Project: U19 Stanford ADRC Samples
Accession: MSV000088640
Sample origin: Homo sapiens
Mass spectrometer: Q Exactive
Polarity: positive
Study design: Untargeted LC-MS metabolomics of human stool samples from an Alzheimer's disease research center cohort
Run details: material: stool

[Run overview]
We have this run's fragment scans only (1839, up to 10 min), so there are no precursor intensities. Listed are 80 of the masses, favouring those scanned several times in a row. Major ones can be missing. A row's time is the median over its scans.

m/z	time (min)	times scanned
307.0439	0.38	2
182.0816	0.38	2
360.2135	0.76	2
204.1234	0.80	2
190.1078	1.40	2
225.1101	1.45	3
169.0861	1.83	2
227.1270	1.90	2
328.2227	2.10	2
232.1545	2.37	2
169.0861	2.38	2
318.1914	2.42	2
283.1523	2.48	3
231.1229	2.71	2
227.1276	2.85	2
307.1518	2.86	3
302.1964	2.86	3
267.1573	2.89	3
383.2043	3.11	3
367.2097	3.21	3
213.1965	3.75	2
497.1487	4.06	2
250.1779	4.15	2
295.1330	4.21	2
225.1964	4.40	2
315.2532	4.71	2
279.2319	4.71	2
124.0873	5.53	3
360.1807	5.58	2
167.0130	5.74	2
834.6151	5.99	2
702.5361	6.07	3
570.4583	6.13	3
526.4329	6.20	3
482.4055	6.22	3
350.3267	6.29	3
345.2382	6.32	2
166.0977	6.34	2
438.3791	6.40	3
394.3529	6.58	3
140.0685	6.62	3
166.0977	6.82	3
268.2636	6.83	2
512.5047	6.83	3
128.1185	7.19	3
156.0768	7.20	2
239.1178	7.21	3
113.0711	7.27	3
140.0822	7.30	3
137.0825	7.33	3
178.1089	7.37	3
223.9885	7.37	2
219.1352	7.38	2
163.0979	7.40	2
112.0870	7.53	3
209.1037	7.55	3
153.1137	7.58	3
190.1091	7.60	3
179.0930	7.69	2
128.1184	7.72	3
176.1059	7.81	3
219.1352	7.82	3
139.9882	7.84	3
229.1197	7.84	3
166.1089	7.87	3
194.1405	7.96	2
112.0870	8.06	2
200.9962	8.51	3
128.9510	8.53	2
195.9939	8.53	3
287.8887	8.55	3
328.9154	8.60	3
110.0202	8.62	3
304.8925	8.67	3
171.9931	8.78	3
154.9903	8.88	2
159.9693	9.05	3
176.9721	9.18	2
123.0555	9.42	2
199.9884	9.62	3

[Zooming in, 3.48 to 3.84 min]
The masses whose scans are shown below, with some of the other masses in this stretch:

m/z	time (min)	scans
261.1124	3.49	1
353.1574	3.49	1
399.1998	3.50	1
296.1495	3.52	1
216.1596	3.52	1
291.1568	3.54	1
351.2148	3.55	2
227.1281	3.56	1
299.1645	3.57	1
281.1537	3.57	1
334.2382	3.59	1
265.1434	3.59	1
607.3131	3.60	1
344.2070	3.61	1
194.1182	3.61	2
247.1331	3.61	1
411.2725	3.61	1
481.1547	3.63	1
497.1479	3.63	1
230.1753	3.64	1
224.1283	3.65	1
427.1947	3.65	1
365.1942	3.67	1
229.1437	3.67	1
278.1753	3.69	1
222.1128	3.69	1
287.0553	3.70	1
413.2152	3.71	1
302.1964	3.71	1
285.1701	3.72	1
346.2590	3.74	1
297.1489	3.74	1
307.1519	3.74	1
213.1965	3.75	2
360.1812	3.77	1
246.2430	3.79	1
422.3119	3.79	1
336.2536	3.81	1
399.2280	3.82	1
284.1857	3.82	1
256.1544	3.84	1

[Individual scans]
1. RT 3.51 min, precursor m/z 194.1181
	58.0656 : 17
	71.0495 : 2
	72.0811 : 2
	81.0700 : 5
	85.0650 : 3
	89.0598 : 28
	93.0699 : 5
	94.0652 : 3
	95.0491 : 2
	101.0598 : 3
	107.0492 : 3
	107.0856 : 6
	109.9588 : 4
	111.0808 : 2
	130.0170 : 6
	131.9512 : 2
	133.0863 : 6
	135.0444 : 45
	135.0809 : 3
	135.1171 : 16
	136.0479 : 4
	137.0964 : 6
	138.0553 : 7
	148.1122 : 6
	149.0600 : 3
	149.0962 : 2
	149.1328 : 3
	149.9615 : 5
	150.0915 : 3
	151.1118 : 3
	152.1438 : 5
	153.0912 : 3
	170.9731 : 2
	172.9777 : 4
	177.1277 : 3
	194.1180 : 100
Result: Composition C11H16NO2+; not identified further. Estimated probability 0.99.
Peak formulas, by exact mass:
58.0656: C3H8N+
71.0495: C4H7O+
72.0811: C4H10N+
81.0700: C6H9+
85.0650: C5H9O+
93.0699: C7H9+
94.0652: C6H8N+
95.0491: C6H7O+ (C5H9NO lost)
101.0598: C5H9O2+ (C6H7N lost)
107.0492: C7H7O+ (C4H9NO lost)
107.0856: C8H11+ (C3H5NO2 lost)
111.0808: C7H11O+ (C4H5NO lost)
135.0444: C8H7O2+ (C3H9N lost)
135.0809: C9H11O+ (C2H5NO lost)
135.1171: C10H15+ (CHNO2 lost)
137.0964: C9H13O+ (C2H3NO lost)
138.0553: C7H8NO2+ (C4H8 lost)
148.1122: C10H14N+ (CH2O2 lost)
149.0600: C9H9O2+ (C2H7N lost)
149.0962: C10H13O+ (CH3NO lost)
150.0915: C9H12NO+ (C2H4O lost)
151.1118: C10H15O+ (HNCO lost)
153.0912: C9H13O2+ (C2H3N lost)
194.1180: precursor
Structure candidates, most likely first:
(3-carboxyphenyl)methyl-trimethylazanium, C[N+](C)(C)Cc1cccc(C(=O)O)c1 as [M]+: 0.22
(4-carboxyphenyl)methyl-trimethylazanium, C[N+](C)(C)Cc1ccc(C(=O)O)cc1 as [M]+: 0.17
1,3-Benzodioxolylbutanamine, CCC(N)Cc1ccc2c(c1)OCO2 as [M+H]+: 0.11
C[N+](C)(C)CC(=O)c1ccc(O)cc1 as [M]+ (in silico): 0.03
something else: 0.47

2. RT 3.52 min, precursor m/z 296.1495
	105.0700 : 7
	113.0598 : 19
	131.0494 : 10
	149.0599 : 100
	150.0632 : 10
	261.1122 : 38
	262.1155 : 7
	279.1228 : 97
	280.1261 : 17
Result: Ion C15H22NO5+, likely [M+NH4]+ of C15H18O5; structure open. Estimated probability 0.99.
Peak formulas, by exact mass:
105.0700: C8H9+
113.0598: C6H9O2+
131.0494: C9H7O+
149.0599: C9H9O2+
261.1122: C15H17O4+ (H2O + NH3 lost)
279.1228: C15H19O5+ (NH3 lost)
Structure candidates for C15H18O5 [M+NH4]+, most likely first:
CC(CC(=O)CC(C)c1ccc(C(=O)O)cc1)C(=O)O (in silico): 0.12
something else: 0.88

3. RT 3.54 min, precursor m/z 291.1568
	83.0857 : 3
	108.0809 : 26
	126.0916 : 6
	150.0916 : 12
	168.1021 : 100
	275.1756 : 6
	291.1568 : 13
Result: By mass alone: 126.0916 C7H12NO+, 108.0809 C7H10N+.

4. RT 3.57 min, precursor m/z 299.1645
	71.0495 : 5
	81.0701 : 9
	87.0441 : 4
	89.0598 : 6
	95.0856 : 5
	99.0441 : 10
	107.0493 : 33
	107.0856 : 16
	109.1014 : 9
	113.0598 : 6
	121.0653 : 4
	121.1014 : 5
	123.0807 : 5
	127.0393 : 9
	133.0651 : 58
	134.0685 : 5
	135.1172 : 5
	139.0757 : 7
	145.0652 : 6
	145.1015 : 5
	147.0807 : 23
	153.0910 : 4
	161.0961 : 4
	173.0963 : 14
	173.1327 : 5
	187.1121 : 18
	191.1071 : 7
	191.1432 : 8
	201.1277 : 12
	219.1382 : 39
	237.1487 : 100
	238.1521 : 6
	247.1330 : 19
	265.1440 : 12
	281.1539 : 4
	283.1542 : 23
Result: Composition C19H23O3+; not identified further. Estimated probability 0.99.
Peak formulas, by exact mass:
71.0495: C4H7O+
81.0701: C6H9+
87.0441: C4H7O2+
95.0856: C7H11+
99.0441: C5H7O2+
107.0493: C7H7O+
107.0856: C8H11+
109.1014: C8H13+
113.0598: C6H9O2+
121.0653: C8H9O+
121.1014: C9H13+
123.0807: C8H11O+
127.0393: C6H7O3+
133.0651: C9H9O+
135.1172: C10H15+
139.0757: C8H11O2+
145.0652: C10H9O+
145.1015: C11H13+
147.0807: C10H11O+
153.0910: C9H13O2+
161.0961: C11H13O+
173.0963: C12H13O+
173.1327: C13H17+
187.1121: C13H15O+
191.1071: C12H15O2+
191.1432: C13H19O+
201.1277: C14H17O+ (C5H6O2 lost)
219.1382: C14H19O2+ (C5H4O lost)
247.1330: C15H19O3+ (C4H4 lost)
281.1539: C19H21O2+ (H2O lost)

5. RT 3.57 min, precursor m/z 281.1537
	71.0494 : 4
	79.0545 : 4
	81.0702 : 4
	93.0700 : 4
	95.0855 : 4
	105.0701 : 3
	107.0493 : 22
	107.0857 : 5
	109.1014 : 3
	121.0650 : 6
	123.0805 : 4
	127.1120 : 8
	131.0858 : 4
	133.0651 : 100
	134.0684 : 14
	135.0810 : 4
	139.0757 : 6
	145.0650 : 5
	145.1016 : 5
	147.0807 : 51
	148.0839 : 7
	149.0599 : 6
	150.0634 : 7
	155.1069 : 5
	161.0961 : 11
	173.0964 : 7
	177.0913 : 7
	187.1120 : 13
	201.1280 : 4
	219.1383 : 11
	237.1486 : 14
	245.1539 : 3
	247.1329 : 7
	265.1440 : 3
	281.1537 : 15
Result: Composition C19H21O2+; not identified further. Estimated probability 1.00.
Peak formulas, by exact mass:
71.0494: C4H7O+
107.0493: C7H7O+
107.0857: C8H11+
121.0650: C8H9O+
127.1120: C8H15O+
133.0651: C9H9O+
139.0757: C8H11O2+
145.0650: C10H9O+
145.1016: C11H13+
147.0807: C10H11O+
149.0599: C9H9O2+
155.1069: C9H15O2+
161.0961: C11H13O+
173.0964: C12H13O+
177.0913: C11H13O2+
187.1120: C13H15O+ (C6H6O lost)
201.1280: C14H17O+ (C5H4O lost)
281.1537: precursor

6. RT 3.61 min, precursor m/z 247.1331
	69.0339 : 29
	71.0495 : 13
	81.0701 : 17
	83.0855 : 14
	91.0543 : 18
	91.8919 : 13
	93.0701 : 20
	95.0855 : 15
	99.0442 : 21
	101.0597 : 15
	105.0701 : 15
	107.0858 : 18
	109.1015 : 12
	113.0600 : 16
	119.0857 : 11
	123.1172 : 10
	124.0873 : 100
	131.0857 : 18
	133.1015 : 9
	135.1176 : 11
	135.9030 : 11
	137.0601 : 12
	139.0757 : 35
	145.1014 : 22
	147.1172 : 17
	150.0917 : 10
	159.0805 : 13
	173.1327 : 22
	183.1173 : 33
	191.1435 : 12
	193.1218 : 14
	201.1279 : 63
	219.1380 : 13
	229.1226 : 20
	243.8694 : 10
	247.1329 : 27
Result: Composition C15H19O3+; not identified further. Estimated probability 1.00.
Peak formulas, by exact mass:
69.0339: C4H5O+
71.0495: C4H7O+
81.0701: C6H9+
83.0855: C6H11+
91.0543: C7H7+
93.0701: C7H9+
95.0855: C7H11+
99.0442: C5H7O2+
101.0597: C5H9O2+
105.0701: C8H9+
107.0858: C8H11+
109.1015: C8H13+
113.0600: C6H9O2+
119.0857: C9H11+
123.1172: C9H15+
131.0857: C10H11+
133.1015: C10H13+
135.1176: C10H15+
137.0601: C8H9O2+
139.0757: C8H11O2+
145.1014: C11H13+
147.1172: C11H15+
159.0805: C11H11O+ (C4H8O2 lost)
173.1327: C13H17+ (C2H2O3 lost)
183.1173: C14H15+ (CH2O2 + H2O lost)
191.1435: C13H19O+ (C2O2 lost)
193.1218: C12H17O2+ (C3H2O lost)
201.1279: C14H17O+ (CH2O2 lost)
219.1380: C14H19O2+ (CO lost)
229.1226: C15H17O2+ (H2O lost)
247.1329: precursor

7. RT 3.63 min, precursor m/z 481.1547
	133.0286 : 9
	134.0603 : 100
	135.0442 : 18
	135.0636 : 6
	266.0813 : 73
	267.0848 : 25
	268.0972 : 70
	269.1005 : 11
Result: Ranked ion formulas (unconfirmed): C24H25N4O5S+, score 0.08.

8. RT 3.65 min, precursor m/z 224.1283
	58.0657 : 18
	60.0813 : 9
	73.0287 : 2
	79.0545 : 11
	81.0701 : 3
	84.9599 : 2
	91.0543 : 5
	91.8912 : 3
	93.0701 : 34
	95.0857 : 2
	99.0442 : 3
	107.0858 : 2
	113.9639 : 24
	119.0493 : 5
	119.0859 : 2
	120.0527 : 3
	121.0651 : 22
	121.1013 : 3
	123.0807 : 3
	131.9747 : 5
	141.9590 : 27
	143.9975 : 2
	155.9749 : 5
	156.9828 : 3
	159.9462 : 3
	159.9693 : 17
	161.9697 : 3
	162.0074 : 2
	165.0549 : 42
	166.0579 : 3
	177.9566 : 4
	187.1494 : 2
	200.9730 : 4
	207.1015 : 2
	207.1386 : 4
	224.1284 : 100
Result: Composition C12H18NO3+; not identified further. Estimated probability 1.00.
Peak formulas, by exact mass:
58.0657: C3H8N+
60.0813: C3H10N+
73.0287: C3H5O2+
79.0545: C6H7+
81.0701: C6H9+
91.0543: C7H7+
93.0701: C7H9+
95.0857: C7H11+
99.0442: C5H7O2+
107.0858: C8H11+
119.0493: C8H7O+
119.0859: C9H11+
121.0651: C8H9O+
121.1013: C9H13+
123.0807: C8H11O+
165.0549: C9H9O3+ (C3H9N lost)
207.1015: C12H15O3+ (NH3 lost)
224.1284: precursor

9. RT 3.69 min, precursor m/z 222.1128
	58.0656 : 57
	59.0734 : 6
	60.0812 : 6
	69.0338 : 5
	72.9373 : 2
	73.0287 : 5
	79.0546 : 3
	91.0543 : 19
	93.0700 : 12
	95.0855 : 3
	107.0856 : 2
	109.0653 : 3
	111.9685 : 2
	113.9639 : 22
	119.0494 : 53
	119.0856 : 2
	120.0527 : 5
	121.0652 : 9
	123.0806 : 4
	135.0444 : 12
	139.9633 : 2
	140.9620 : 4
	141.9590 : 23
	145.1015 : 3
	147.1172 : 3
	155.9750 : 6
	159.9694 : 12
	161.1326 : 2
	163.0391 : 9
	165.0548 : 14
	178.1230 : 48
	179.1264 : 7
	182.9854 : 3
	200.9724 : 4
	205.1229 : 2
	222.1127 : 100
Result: Composition C12H16NO3+; not identified further. Estimated probability 1.00.
Peak formulas, by exact mass:
58.0656: C3H8N+
60.0812: C3H10N+
69.0338: C4H5O+
73.0287: C3H5O2+
79.0546: C6H7+
91.0543: C7H7+
93.0700: C7H9+
95.0855: C7H11+
107.0856: C8H11+
109.0653: C7H9O+
119.0494: C8H7O+
119.0856: C9H11+
121.0652: C8H9O+
123.0806: C8H11O+ (C4H5NO2 lost)
135.0444: C8H7O2+ (C4H9NO lost)
145.1015: C11H13+ (CH3NO3 lost)
147.1172: C11H15+ (CHNO3 lost)
163.0391: C9H7O3+ (C3H9N lost)
165.0548: C9H9O3+ (C3H7N lost)
178.1230: C11H16NO+ (CO2 lost)
222.1127: precursor

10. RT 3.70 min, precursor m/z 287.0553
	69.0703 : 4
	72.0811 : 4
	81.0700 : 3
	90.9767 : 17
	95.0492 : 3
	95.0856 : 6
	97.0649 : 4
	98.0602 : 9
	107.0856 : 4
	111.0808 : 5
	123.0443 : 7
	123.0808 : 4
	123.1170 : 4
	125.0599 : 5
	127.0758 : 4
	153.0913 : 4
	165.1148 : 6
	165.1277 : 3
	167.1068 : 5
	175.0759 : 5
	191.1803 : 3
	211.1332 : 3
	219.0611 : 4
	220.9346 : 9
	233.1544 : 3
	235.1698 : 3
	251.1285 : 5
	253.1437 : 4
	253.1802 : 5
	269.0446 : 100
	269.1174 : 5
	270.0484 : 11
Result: Composition C15H11O6+; not identified further. Estimated probability 0.98.
Peak formulas, by exact mass:
123.0443: C7H7O2+
269.0446: C15H9O5+ (H2O lost)

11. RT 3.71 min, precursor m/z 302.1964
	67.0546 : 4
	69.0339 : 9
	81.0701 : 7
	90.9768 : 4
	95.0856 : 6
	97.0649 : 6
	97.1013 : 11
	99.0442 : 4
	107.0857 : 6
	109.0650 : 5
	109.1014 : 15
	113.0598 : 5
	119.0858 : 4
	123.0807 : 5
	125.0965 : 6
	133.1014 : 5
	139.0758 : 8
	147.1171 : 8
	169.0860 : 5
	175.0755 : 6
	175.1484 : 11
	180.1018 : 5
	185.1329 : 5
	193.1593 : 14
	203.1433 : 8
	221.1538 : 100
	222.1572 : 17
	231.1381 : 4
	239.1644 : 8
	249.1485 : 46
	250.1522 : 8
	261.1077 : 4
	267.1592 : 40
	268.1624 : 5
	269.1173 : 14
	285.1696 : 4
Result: Composition C15H28NO5+; not identified further. Estimated probability 1.00.
Peak formulas, by exact mass:
69.0339: C4H5O+
81.0701: C6H9+
95.0856: C7H11+
97.0649: C6H9O+
97.1013: C7H13+
107.0857: C8H11+
109.0650: C7H9O+
109.1014: C8H13+
113.0598: C6H9O2+
119.0858: C9H11+
123.0807: C8H11O+
125.0965: C8H13O+
133.1014: C10H13+
139.0758: C8H11O2+
147.1171: C11H15+
169.0860: C9H13O3+
175.1484: C13H19+
185.1329: C14H17+
193.1593: C13H21O+
203.1433: C14H19O+
221.1538: C14H21O2+
231.1381: C15H19O2+
239.1644: C14H23O3+ (CH5NO2 lost)
249.1485: C15H21O3+ (2 H2O + NH3 lost)
267.1592: C15H23O4+ (H2O + NH3 lost)

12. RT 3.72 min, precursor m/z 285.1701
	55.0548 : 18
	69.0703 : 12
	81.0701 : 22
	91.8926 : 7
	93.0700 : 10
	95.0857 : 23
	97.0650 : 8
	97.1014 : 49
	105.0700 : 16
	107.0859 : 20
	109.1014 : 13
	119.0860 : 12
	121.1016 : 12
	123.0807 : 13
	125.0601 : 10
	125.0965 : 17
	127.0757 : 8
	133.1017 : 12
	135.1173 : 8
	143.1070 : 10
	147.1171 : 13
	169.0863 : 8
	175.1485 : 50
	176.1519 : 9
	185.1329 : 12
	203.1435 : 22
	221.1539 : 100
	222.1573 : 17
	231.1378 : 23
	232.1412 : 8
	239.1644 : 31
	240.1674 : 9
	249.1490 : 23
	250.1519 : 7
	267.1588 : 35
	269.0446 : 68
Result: Ion C15H25O5+, likely [M+H]+ of C15H24O5; structure open. Estimated probability 0.91.
Peak formulas, by exact mass:
55.0548: C4H7+
69.0703: C5H9+
81.0701: C6H9+
93.0700: C7H9+
95.0857: C7H11+
97.0650: C6H9O+
97.1014: C7H13+
105.0700: C8H9+
107.0859: C8H11+
109.1014: C8H13+
119.0860: C9H11+
121.1016: C9H13+
123.0807: C8H11O+
125.0601: C7H9O2+
125.0965: C8H13O+
127.0757: C7H11O2+
133.1017: C10H13+
135.1173: C10H15+
143.1070: C8H15O2+
147.1171: C11H15+
169.0863: C9H13O3+
175.1485: C13H19+
185.1329: C14H17+
203.1435: C14H19O+
221.1539: C14H21O2+ (CH2O2 + H2O lost)
231.1378: C15H19O2+ (3 H2O lost)
239.1644: C14H23O3+ (CH2O2 lost)
249.1490: C15H21O3+ (2 H2O lost)
267.1588: C15H23O4+ (H2O lost)

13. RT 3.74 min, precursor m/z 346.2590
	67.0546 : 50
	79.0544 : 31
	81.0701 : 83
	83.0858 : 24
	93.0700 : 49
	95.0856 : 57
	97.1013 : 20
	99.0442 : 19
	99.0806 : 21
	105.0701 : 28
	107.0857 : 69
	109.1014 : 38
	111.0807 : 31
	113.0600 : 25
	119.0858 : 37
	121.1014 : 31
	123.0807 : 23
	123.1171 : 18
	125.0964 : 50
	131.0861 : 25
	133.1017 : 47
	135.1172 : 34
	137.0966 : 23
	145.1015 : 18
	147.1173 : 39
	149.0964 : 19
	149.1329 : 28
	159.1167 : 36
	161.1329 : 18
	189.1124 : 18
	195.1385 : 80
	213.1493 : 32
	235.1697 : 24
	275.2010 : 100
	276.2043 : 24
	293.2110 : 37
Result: Ion C18H36NO5+, likely [M+NH4]+ of C18H32O5; structure open. Estimated probability 0.96. Likely class: Fatty Acyls.
Peak formulas, by exact mass:
67.0546: C5H7+
79.0544: C6H7+
81.0701: C6H9+
83.0858: C6H11+
93.0700: C7H9+
95.0856: C7H11+
97.1013: C7H13+
99.0442: C5H7O2+
99.0806: C6H11O+
105.0701: C8H9+
107.0857: C8H11+
109.1014: C8H13+
111.0807: C7H11O+
113.0600: C6H9O2+
119.0858: C9H11+
121.1014: C9H13+
123.0807: C8H11O+
123.1171: C9H15+
125.0964: C8H13O+
131.0861: C10H11+
133.1017: C10H13+
135.1172: C10H15+
137.0966: C9H13O+
145.1015: C11H13+
147.1173: C11H15+
149.0964: C10H13O+
149.1329: C11H17+
159.1167: C12H15+
161.1329: C12H17+
189.1124: C9H17O4+
213.1493: C12H21O3+
235.1697: C15H23O2+
275.2010: C18H27O2+
293.2110: C18H29O3+ (2 H2O + NH3 lost)

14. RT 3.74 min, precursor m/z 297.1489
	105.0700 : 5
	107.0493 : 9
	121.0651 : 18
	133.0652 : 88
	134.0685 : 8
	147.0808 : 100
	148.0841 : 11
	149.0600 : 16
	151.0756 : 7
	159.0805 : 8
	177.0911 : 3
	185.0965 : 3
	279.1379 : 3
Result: Composition C19H21O3+; not identified further. Estimated probability 1.00.
Peak formulas, by exact mass:
105.0700: C8H9+
107.0493: C7H7O+
121.0651: C8H9O+
133.0652: C9H9O+
147.0808: C10H11O+
149.0600: C9H9O2+
151.0756: C9H11O2+
159.0805: C11H11O+

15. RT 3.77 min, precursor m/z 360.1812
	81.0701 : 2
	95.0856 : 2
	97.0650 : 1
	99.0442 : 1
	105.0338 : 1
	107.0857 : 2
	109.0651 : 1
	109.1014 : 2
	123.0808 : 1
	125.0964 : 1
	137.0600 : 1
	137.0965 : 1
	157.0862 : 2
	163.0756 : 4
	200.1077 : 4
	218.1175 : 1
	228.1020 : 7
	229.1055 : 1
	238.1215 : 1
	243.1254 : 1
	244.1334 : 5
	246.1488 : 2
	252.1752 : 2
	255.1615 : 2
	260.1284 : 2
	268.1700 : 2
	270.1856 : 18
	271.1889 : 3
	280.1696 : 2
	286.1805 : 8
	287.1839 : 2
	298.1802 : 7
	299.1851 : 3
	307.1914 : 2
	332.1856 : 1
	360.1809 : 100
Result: Ion C20H26NO5+, likely [M+H]+ of C20H25NO5; structure open. Estimated probability 0.76.
Peak formulas, by exact mass:
81.0701: C6H9+
95.0856: C7H11+
97.0650: C6H9O+
99.0442: C5H7O2+
105.0338: C7H5O+
107.0857: C8H11+
109.0651: C7H9O+
109.1014: C8H13+
123.0808: C8H11O+
125.0964: C8H13O+
137.0600: C8H9O2+
137.0965: C9H13O+
157.0862: C8H13O3+
163.0756: C10H11O2+
200.1077: C13H14NO+
218.1175: C13H16NO2+
228.1020: C14H14NO2+
244.1334: C15H18NO2+
246.1488: C15H20NO2+
252.1752: C18H22N+
255.1615: C17H21NO+•
260.1284: C15H18NO3+
268.1700: C18H22NO+ (C2H4O4 lost)
270.1856: C18H24NO+ (C2H2O4 lost)
280.1696: C19H22NO+ (CH4O4 lost)
286.1805: C18H24NO2+ (C2H2O3 lost)
298.1802: C19H24NO2+ (CH2O3 lost)
332.1856: C19H26NO4+ (CO lost)
360.1809: precursor

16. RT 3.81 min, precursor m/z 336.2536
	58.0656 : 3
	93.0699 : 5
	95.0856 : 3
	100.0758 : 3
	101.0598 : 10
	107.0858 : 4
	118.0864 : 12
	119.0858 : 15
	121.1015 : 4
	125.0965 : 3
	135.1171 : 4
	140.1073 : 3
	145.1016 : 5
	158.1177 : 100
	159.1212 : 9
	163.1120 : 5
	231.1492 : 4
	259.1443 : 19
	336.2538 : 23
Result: Composition C20H34NO3+; not identified further. Estimated probability 1.00.
Peak formulas, by exact mass:
93.0699: C7H9+
101.0598: C5H9O2+
118.0864: C5H12NO2+
119.0858: C9H11+
121.1015: C9H13+
145.1016: C11H13+
158.1177: C8H16NO2+
163.1120: C11H15O+
336.2538: precursor

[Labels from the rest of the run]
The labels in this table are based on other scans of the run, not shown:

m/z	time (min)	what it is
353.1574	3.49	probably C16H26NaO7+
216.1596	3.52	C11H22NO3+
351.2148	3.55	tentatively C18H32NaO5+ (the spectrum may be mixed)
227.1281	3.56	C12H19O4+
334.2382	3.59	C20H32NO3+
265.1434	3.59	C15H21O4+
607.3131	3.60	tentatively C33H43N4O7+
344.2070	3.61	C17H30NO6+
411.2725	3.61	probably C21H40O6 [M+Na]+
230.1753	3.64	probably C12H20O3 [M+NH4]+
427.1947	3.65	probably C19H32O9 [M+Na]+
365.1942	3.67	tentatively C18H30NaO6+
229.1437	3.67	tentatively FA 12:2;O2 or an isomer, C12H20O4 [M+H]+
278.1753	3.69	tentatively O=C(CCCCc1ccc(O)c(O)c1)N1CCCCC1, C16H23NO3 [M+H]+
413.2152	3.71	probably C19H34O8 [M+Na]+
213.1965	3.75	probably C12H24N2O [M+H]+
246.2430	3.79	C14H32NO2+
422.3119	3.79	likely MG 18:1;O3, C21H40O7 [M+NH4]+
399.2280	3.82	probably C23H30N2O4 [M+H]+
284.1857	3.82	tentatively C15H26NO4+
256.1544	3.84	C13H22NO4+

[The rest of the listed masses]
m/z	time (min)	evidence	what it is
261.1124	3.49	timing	probably [M+H-H2O]+ of the molecule that gives 296.1495 (C15H18O5)
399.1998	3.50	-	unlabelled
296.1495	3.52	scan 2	probably C15H18O5 [M+NH4]+
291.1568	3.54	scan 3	unlabelled
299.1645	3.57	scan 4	C19H23O3+
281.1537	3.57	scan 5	C19H21O2+
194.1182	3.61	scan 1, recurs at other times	C11H16NO2+ (perhaps background, or a peak's tail)
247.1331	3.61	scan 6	C15H19O3+
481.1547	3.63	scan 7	unlabelled
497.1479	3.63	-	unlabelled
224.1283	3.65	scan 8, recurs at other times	C12H18NO3+ (perhaps background, or a peak's tail)
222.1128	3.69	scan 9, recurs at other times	C12H16NO3+ (perhaps background, or a peak's tail)
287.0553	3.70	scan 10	C15H11O6+
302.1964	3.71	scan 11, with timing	probably [M+NH4]+ of the molecule that gives 285.1701 (C15H24O5)
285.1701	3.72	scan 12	probably C15H24O5 [M+H]+
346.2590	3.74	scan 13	probably C18H32O5 [M+NH4]+
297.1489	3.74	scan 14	C19H21O3+
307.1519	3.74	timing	probably [M+Na]+ of the molecule that gives 285.1701 (C15H24O5)
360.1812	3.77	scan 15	probably C20H25NO5 [M+H]+
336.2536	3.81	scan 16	C20H34NO3+

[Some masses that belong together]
- At 3.52 min, 2 masses probably come from one molecule, C15H18O5: 296.1495 [M+NH4]+ and 261.1124 [M+H-H2O]+.
- At 3.72 min, 3 masses probably come from one molecule, C15H24O5: 285.1701 [M+H]+, 307.1519 [M+Na]+ and 302.1964 [M+NH4]+.